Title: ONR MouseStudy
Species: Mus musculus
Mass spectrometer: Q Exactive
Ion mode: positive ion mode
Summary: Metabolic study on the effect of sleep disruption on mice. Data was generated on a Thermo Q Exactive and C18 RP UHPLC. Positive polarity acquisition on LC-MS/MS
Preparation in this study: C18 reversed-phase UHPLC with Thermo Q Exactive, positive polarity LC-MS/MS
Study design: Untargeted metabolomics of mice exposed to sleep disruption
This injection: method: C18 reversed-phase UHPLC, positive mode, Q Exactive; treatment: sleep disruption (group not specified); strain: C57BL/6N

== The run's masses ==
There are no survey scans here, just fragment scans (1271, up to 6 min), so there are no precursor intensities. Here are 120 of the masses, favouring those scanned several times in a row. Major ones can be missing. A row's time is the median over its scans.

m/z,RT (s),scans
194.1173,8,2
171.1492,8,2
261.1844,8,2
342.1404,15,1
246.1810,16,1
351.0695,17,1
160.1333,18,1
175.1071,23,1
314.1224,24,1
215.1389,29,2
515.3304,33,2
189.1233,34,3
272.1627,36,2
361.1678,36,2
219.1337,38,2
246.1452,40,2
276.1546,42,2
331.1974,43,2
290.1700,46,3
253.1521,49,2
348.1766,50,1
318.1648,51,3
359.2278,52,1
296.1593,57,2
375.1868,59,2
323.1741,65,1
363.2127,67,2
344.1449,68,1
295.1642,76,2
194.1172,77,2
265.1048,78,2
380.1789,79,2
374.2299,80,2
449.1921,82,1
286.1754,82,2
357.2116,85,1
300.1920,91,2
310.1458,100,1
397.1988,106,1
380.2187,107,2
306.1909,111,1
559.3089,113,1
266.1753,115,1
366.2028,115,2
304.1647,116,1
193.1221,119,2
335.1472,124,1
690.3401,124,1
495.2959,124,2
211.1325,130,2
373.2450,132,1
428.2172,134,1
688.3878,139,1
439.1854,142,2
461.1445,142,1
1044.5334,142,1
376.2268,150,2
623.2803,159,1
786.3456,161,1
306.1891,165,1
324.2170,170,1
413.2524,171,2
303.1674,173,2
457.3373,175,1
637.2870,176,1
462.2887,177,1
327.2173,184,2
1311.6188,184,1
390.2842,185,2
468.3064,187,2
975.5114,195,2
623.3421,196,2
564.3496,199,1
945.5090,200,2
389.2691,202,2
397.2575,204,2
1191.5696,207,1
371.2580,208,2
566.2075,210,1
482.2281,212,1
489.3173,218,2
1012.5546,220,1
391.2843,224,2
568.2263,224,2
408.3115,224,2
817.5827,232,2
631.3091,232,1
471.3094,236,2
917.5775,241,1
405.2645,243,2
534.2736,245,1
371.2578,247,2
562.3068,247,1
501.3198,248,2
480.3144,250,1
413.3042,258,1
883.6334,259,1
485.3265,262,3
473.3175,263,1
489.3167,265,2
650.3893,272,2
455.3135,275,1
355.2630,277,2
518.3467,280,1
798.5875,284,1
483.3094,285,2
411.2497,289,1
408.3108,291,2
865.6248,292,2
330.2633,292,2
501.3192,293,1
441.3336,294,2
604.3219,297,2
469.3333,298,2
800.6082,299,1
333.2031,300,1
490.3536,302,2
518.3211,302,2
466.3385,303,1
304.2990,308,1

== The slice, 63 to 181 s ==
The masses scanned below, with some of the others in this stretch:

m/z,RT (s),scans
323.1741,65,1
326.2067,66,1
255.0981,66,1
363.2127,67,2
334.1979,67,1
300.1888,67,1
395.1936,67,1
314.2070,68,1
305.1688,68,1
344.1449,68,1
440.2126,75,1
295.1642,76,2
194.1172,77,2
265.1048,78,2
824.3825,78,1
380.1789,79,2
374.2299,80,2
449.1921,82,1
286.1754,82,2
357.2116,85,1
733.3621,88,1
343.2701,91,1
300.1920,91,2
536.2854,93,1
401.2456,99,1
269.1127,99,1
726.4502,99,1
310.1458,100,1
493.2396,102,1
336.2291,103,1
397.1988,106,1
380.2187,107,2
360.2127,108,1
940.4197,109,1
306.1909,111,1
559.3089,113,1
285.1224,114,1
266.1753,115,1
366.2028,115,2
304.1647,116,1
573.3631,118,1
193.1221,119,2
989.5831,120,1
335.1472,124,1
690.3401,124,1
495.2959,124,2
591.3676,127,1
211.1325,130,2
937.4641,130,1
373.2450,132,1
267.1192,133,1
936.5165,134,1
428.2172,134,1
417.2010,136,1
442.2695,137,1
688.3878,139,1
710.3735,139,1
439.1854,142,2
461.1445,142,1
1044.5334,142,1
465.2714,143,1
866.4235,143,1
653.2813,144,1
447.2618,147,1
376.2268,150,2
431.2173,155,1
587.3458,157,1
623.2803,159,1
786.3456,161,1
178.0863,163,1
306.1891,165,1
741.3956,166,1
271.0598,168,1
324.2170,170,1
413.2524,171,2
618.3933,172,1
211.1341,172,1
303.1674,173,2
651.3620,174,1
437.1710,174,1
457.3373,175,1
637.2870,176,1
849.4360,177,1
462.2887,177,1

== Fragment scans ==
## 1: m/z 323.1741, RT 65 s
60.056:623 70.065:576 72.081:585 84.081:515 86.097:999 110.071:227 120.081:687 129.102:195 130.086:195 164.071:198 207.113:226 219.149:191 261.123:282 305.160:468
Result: Formula candidates: C20H23N2O2+ 0.74. The first would be C20H22N2O2 as [M+H]+. Assuming C20H23N2O2+: peaks explained: 219.149 C13H19N2O+, 207.113 C11H15N2O2+, 164.071 C9H10NO2+, 130.086 C6H12NO2+, 129.102 C6H13N2O+, 120.081 C8H10N+, 86.097 C5H12N+, 84.081 C5H10N+, 72.081 C4H10N+, 70.065 C4H8N+.

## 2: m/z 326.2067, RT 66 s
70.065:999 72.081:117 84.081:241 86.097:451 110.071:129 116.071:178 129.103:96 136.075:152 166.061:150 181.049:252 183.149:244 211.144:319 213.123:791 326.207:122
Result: Tentatively Ile-Pro-Pro, CCC(C)C(N)C(=O)N1CCCC1C(=O)N1CCCC1C(=O)O or a related isomer (C16H27N3O4, [M+H]+). Likely class: Polypeptides.
Peaks: 326.207: C16H28N3O4+ precursor; 213.123: C10H17N2O3+; 211.144: C11H19N2O2+; 183.149: C10H19N2O+; 181.049: C9H9O4+; 166.061: C7H8N3O2+; 136.075: C8H10NO+; 129.103: C6H13N2O+; 116.071: C5H10NO2+; 110.071: C5H8N3+; 86.097: C5H12N+; 84.081: C5H10N+; 72.081: C4H10N+; 70.065: C4H8N+

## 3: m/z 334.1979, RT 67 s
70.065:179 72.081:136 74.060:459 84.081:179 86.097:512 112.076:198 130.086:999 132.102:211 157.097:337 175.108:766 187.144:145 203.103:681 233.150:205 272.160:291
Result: Tentatively Thr-Thr-Leu, CC(C)CC(NC(=O)C(NC(=O)C(N)C(C)O)C(C)O)C(=O)O or a related isomer (C14H27N3O6, [M+H]+). Likely class: Polypeptides.
Possible structures for C14H27N3O6 [M+H]+ (probability): Thr-Thr-Leu, CC(C)CC(NC(=O)C(NC(=O)C(N)C(C)O)C(C)O)C(=O)O 0.15; Thr-Thr-Ile, CCC(C)C(NC(=O)C(NC(=O)C(N)C(C)O)C(C)O)C(=O)O 0.11; something else 0.74
Peaks: 272.160: C12H22N3O4+ (loss of C2H6O2); 233.150: C10H21N2O4+; 203.103: C8H15N2O4+; 187.144: C9H19N2O2+; 175.108: C7H15N2O3+; 157.097: C7H13N2O2+; 132.102: C6H14NO2+; 130.086: C6H12NO2+; 112.076: C6H10NO+; 86.097: C5H12N+; 84.081: C5H10N+; 74.060: C3H8NO+; 72.081: C4H10N+; 70.065: C4H8N+

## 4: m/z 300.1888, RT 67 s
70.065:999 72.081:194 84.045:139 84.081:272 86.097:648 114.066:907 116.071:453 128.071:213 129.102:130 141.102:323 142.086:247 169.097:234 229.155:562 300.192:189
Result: Fragments with one fitting formula: 116.071 C5H10NO2+, 86.097 C5H12N+, 84.081 C5H10N+, 84.045 C4H6NO+, 72.081 C4H10N+, 70.065 C4H8N+.

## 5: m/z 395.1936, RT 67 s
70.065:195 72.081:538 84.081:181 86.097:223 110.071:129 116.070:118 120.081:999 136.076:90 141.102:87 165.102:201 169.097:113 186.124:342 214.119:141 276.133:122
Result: [M+H]+ of C18H26N4O6; probably Phe-Gln-Thr, CC(O)C(NC(=O)C(CCC(N)=O)NC(=O)C(N)Cc1ccccc1)C(=O)O or a near isomer.
Peaks: 276.133: C14H18N3O3+; 214.119: C9H16N3O3+; 186.124: C8H16N3O2+; 169.097: C8H13N2O2+; 165.102: C9H13N2O+; 141.102: C7H13N2O+; 136.076: C8H10NO+; 120.081: C8H10N+; 116.070: C5H10NO2+; 110.071: C5H8N3+; 86.097: C5H12N+; 84.081: C5H10N+; 72.081: C4H10N+; 70.065: C4H8N+

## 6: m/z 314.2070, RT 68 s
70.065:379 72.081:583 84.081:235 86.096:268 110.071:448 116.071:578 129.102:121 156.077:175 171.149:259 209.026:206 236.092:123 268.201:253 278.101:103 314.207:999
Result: Likely formula C15H27N3O4 ([M+H]+, ion C15H28N3O4+).
Possible structures for C15H27N3O4 [M+H]+ (probability): Val-Val-Pro, CC(C)C(N)C(=O)NC(C(=O)N1CCCC1C(=O)O)C(C)C 0.10; something else 0.90
Peaks: 314.207: C15H28N3O4+ precursor; 268.201: C14H26N3O2+ (loss of CH2O2); 171.149: C9H19N2O+; 156.077: C6H10N3O2+; 129.102: C6H13N2O+; 116.071: C5H10NO2+; 110.071: C5H8N3+; 86.096: C5H12N+; 84.081: C5H10N+; 72.081: C4H10N+; 70.065: C4H8N+

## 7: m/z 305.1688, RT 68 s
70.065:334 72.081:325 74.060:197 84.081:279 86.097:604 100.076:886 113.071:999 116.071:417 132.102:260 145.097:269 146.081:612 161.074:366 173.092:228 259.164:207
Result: Tentative composition C13H25N2O6+. This scan alone may not settle the call.
Peaks: 259.164: C12H23N2O4+ (loss of CH2O2); 173.092: C7H13N2O3+; 146.081: C6H12NO3+; 145.097: C6H13N2O2+; 132.102: C6H14NO2+; 116.071: C5H10NO2+; 113.071: C5H9N2O+; 100.076: C5H10NO+; 86.097: C5H12N+; 84.081: C5H10N+; 74.060: C3H8NO+; 72.081: C4H10N+; 70.065: C4H8N+

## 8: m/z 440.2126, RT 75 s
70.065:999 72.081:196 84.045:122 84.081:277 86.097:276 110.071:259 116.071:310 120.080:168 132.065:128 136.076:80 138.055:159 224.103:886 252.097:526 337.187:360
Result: Fragments with one fitting formula: 132.065 C5H10NO3+, 120.080 C8H10N+, 116.071 C5H10NO2+, 110.071 C5H8N3+, 86.097 C5H12N+, 84.081 C5H10N+, 84.045 C4H6NO+, 72.081 C4H10N+, 70.065 C4H8N+.

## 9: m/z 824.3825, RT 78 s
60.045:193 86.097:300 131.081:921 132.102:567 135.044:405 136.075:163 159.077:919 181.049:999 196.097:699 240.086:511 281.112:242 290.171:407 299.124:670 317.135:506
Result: Fragments with one fitting formula: 159.077 C6H11N2O3+, 131.081 C5H11N2O2+, 86.097 C5H12N+, 60.045 C2H6NO+.

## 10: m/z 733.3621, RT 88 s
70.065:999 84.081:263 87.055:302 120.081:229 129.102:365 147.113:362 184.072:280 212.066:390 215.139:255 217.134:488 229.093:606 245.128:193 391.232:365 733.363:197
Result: Fragments with one fitting formula: 147.113 C6H15N2O2+, 120.081 C8H10N+, 87.055 C3H7N2O+, 84.081 C5H10N+, 70.065 C4H8N+.

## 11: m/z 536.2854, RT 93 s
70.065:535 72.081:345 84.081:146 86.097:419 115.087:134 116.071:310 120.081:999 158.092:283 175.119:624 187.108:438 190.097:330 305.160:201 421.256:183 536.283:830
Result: Fragments with one fitting formula: 120.081 C8H10N+, 116.071 C5H10NO2+, 115.087 C5H11N2O+, 86.097 C5H12N+, 84.081 C5H10N+, 72.081 C4H10N+, 70.065 C4H8N+.

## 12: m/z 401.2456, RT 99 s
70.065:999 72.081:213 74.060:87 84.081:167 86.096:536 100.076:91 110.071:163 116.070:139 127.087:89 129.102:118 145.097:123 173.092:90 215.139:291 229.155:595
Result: Fragments with one fitting formula: 173.092 C7H13N2O3+, 145.097 C6H13N2O2+, 116.070 C5H10NO2+, 86.096 C5H12N+, 84.081 C5H10N+, 74.060 C3H8NO+, 72.081 C4H10N+, 70.065 C4H8N+. Formula candidates: C20H37N2O4S+ 0.12.

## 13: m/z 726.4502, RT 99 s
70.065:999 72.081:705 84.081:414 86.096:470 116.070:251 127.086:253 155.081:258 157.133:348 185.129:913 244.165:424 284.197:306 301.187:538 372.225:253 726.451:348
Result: Fragments with one fitting formula: 116.070 C5H10NO2+, 86.096 C5H12N+, 84.081 C5H10N+, 72.081 C4H10N+, 70.065 C4H8N+.

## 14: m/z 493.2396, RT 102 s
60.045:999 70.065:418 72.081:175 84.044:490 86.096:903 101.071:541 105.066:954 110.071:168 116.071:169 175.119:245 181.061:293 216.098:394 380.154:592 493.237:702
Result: Likely formula C20H34N6O7 ([M+Na]+, ion C20H34N6NaO7+). This scan alone may not settle the call.
Peaks: 493.237: C20H34N6NaO7+ precursor; 380.154: C14H23N5NaO6+; 216.098: C8H14N3O4+; 181.061: C8H9N2O3+; 175.119: C6H15N4O2+; 116.071: C5H10NO2+; 110.071: C5H8N3+; 105.066: C3H9N2O2+; 101.071: C4H9N2O+; 86.096: C5H12N+; 84.044: C4H6NO+; 72.081: C4H10N+; 70.065: C4H8N+; 60.045: C2H6NO+

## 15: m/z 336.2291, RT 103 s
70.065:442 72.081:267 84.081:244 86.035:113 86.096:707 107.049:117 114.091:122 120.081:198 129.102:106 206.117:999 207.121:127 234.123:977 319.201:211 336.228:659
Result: Likely formula C18H29N3O3 ([M+H]+, ion C18H30N3O3+). Likely class: Phenols.
Possible structures for C18H29N3O3 [M+H]+ (probability): CC(=O)NCCCCNCCCNC(=O)CCc1ccc(O)cc1 (in silico) 0.20; something else 0.80
Peaks: 336.228: C18H30N3O3+ precursor; 319.201: C18H27N2O3+ (loss of NH3); 234.123: C12H16N3O2+; 206.117: C12H16NO2+; 129.102: C6H13N2O+; 120.081: C8H10N+; 114.091: C6H12NO+; 107.049: C7H7O+; 86.096: C5H12N+; 84.081: C5H10N+; 72.081: C4H10N+; 70.065: C4H8N+

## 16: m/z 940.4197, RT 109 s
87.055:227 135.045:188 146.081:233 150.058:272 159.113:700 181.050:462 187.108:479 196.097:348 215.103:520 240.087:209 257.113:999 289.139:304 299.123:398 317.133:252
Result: Fragments with one fitting formula: 159.113 C7H15N2O2+, 146.081 C6H12NO3+, 87.055 C3H7N2O+.

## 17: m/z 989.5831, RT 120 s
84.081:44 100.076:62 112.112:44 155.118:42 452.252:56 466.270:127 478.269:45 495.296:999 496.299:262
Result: Tentative composition C56H77N8O8+.
Peaks: 155.118: C8H15N2O+; 112.112: C7H14N+; 100.076: C5H10NO+; 84.081: C5H10N+

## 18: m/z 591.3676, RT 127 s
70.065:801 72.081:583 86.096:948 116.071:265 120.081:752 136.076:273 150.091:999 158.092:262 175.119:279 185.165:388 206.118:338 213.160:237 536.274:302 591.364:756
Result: Fragments with one fitting formula: 158.092 C6H12N3O2+, 150.091 C9H12NO+, 120.081 C8H10N+, 116.071 C5H10NO2+, 86.096 C5H12N+, 72.081 C4H10N+, 70.065 C4H8N+.

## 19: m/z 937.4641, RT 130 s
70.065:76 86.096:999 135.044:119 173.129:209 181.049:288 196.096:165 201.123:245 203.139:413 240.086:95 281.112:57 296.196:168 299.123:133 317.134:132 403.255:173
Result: Fragments with one fitting formula: 86.096 C5H12N+, 70.065 C4H8N+.

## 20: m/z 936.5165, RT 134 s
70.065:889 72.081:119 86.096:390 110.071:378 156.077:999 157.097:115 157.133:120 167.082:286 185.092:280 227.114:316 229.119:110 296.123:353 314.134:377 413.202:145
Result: Fragments with one fitting formula: 86.096 C5H12N+, 72.081 C4H10N+, 70.065 C4H8N+.

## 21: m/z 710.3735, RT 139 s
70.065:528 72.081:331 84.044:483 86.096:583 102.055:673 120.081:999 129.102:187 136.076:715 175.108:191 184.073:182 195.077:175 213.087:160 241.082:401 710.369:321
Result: Tentative composition C30H53N7NaO11+. Another ion of the same compound would help confirm this.
Peaks: 710.369: C30H53N7NaO11+ precursor; 195.077: C9H11N2O3+; 175.108: C7H15N2O3+; 136.076: C8H10NO+; 129.102: C6H13N2O+; 120.081: C8H10N+; 102.055: C4H8NO2+; 86.096: C5H12N+; 84.044: C4H6NO+; 72.081: C4H10N+; 70.065: C4H8N+

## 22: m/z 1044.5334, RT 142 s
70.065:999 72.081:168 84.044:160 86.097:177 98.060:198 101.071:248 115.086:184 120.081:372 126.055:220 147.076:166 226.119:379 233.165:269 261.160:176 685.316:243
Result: Fragments with one fitting formula: 147.076 C5H11N2O3+, 120.081 C8H10N+, 115.086 C5H11N2O+, 101.071 C4H9N2O+, 98.060 C5H8NO+, 86.097 C5H12N+, 84.044 C4H6NO+, 72.081 C4H10N+, 70.065 C4H8N+.

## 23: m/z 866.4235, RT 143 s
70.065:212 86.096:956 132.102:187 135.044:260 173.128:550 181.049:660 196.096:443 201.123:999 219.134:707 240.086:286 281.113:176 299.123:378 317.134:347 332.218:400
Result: Fragments with one fitting formula: 86.096 C5H12N+, 70.065 C4H8N+.

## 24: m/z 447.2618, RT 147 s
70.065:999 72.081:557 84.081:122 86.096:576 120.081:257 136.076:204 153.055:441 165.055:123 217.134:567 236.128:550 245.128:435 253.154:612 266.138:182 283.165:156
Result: Fragments with one fitting formula: 120.081 C8H10N+, 86.096 C5H12N+, 84.081 C5H10N+, 72.081 C4H10N+, 70.065 C4H8N+.

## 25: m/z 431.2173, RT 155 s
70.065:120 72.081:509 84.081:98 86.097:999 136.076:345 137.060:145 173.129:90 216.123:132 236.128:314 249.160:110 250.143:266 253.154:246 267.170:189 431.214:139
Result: Likely formula C23H30N2O6 ([M+H]+, ion C23H31N2O6+).
Possible structures for C23H30N2O6 [M+H]+ (probability): COc1cc(CCC(=O)NCCCCNC(=O)CCc2ccc(O)c(O)c2)ccc1O (in silico) 0.15; COc1ccc(CCC(=O)NCCCCNC(=O)CCc2ccc(O)c(O)c2)cc1O (in silico) 0.03; something else 0.82
Peaks: 431.214: C23H31N2O6+ precursor; 267.170: C14H23N2O3+; 253.154: C13H21N2O3+; 250.143: C14H20NO3+; 249.160: C14H21N2O2+; 236.128: C13H18NO3+; 216.123: C10H18NO4+; 173.129: C8H17N2O2+; 137.060: C8H9O2+; 136.076: C8H10NO+; 86.097: C5H12N+; 84.081: C5H10N+; 72.081: C4H10N+; 70.065: C4H8N+

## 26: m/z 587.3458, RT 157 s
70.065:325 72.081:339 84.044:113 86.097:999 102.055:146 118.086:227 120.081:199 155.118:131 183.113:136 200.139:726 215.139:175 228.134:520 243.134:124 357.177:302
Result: Fragments with one fitting formula: 120.081 C8H10N+, 118.086 C5H12NO2+, 102.055 C4H8NO2+, 86.097 C5H12N+, 84.044 C4H6NO+, 72.081 C4H10N+, 70.065 C4H8N+.

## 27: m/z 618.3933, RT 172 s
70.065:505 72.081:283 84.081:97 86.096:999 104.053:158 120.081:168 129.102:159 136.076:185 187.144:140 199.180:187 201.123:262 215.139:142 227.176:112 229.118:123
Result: Fragments with one fitting formula: 129.102 C6H13N2O+, 120.081 C8H10N+, 86.096 C5H12N+, 84.081 C5H10N+, 72.081 C4H10N+, 70.065 C4H8N+.

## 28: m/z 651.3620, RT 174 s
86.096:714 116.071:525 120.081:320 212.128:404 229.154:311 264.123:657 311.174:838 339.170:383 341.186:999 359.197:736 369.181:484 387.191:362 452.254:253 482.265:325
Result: Tentative composition C32H51N4O10+.
Peaks: 387.191: C21H27N2O5+; 369.181: C21H25N2O4+; 359.197: C20H27N2O4+; 341.186: C20H25N2O3+; 339.170: C20H23N2O3+; 311.174: C19H23N2O2+; 264.123: C14H18NO4+; 229.154: C11H21N2O3+; 212.128: C11H18NO3+; 120.081: C8H10N+; 116.071: C5H10NO2+; 86.096: C5H12N+

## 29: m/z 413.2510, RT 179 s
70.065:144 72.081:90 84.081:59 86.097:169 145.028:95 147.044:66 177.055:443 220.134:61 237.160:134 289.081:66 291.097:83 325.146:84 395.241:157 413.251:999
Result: Precursor loses H2O to 395.241. Fragments with one fitting formula: 86.097 C5H12N+, 84.081 C5H10N+, 72.081 C4H10N+, 70.065 C4H8N+.

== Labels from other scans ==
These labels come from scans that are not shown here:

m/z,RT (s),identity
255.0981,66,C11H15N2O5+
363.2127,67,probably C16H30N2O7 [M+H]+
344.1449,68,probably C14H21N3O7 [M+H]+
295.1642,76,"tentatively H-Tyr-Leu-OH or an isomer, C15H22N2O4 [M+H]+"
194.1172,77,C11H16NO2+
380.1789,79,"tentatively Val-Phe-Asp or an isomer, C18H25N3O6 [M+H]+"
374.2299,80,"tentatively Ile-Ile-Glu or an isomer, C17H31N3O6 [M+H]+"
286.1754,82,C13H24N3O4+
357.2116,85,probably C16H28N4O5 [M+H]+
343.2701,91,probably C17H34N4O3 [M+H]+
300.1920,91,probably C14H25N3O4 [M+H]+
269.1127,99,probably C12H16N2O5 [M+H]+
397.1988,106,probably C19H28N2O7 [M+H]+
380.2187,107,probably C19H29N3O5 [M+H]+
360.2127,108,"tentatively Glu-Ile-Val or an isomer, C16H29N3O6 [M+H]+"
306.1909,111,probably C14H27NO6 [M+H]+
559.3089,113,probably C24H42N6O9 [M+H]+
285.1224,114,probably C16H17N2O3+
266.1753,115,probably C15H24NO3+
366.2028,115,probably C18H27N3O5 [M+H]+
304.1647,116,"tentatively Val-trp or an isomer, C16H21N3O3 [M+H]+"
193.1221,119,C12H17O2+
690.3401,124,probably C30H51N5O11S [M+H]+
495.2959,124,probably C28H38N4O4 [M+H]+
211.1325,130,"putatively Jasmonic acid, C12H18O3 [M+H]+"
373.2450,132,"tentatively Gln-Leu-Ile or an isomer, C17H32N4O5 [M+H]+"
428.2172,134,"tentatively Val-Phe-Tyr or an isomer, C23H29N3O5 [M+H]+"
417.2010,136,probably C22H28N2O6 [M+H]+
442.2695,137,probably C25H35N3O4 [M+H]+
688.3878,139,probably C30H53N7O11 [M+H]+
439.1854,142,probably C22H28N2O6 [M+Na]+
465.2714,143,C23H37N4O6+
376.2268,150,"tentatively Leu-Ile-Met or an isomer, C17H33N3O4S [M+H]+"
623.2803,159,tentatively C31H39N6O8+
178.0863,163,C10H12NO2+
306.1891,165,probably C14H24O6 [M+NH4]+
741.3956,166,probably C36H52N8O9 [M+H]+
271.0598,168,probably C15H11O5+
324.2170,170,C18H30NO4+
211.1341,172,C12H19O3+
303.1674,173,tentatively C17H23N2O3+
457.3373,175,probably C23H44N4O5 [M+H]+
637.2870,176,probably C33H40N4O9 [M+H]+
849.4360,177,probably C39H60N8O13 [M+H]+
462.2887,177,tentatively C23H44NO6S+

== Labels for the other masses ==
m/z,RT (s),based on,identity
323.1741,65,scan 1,unknown
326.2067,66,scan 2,"tentatively Ile-Pro-Pro or an isomer, C16H27N3O4 [M+H]+"
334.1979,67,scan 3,"tentatively Thr-Thr-Leu or an isomer, C14H27N3O6 [M+H]+"
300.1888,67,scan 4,unknown
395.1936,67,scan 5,"likely Phe-Gln-Thr or an isomer, C18H26N4O6 [M+H]+"
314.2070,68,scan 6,probably C15H27N3O4 [M+H]+
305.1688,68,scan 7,tentatively C13H25N2O6+
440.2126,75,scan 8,unknown
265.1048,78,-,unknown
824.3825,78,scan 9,unknown
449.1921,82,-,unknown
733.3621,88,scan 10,unknown
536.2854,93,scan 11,unknown
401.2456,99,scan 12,unknown
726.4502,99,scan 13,unknown
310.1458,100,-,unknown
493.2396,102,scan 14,probably C20H34N6O7 [M+Na]+
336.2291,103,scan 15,probably C18H29N3O3 [M+H]+
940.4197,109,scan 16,unknown
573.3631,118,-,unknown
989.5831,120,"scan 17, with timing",probably [2M+H]+ of the molecule that gives 495.2959 (C28H38N4O4)
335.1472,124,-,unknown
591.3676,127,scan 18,unknown
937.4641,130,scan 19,unknown
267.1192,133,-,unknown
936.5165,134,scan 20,unknown
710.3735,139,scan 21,tentatively C30H53N7NaO11+
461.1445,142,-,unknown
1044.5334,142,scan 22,unknown
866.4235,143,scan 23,unknown
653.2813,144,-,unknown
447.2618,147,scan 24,unknown
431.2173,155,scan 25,probably C23H30N2O6 [M+H]+
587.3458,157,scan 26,unknown
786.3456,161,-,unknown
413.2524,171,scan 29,unknown
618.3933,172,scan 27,unknown
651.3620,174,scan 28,tentatively C32H51N4O10+
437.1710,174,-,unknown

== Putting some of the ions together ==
- At 124 s, 2 masses probably come from one molecule, C28H38N4O4: 495.2959 [M+H]+ and 989.5831 [2M+H]+.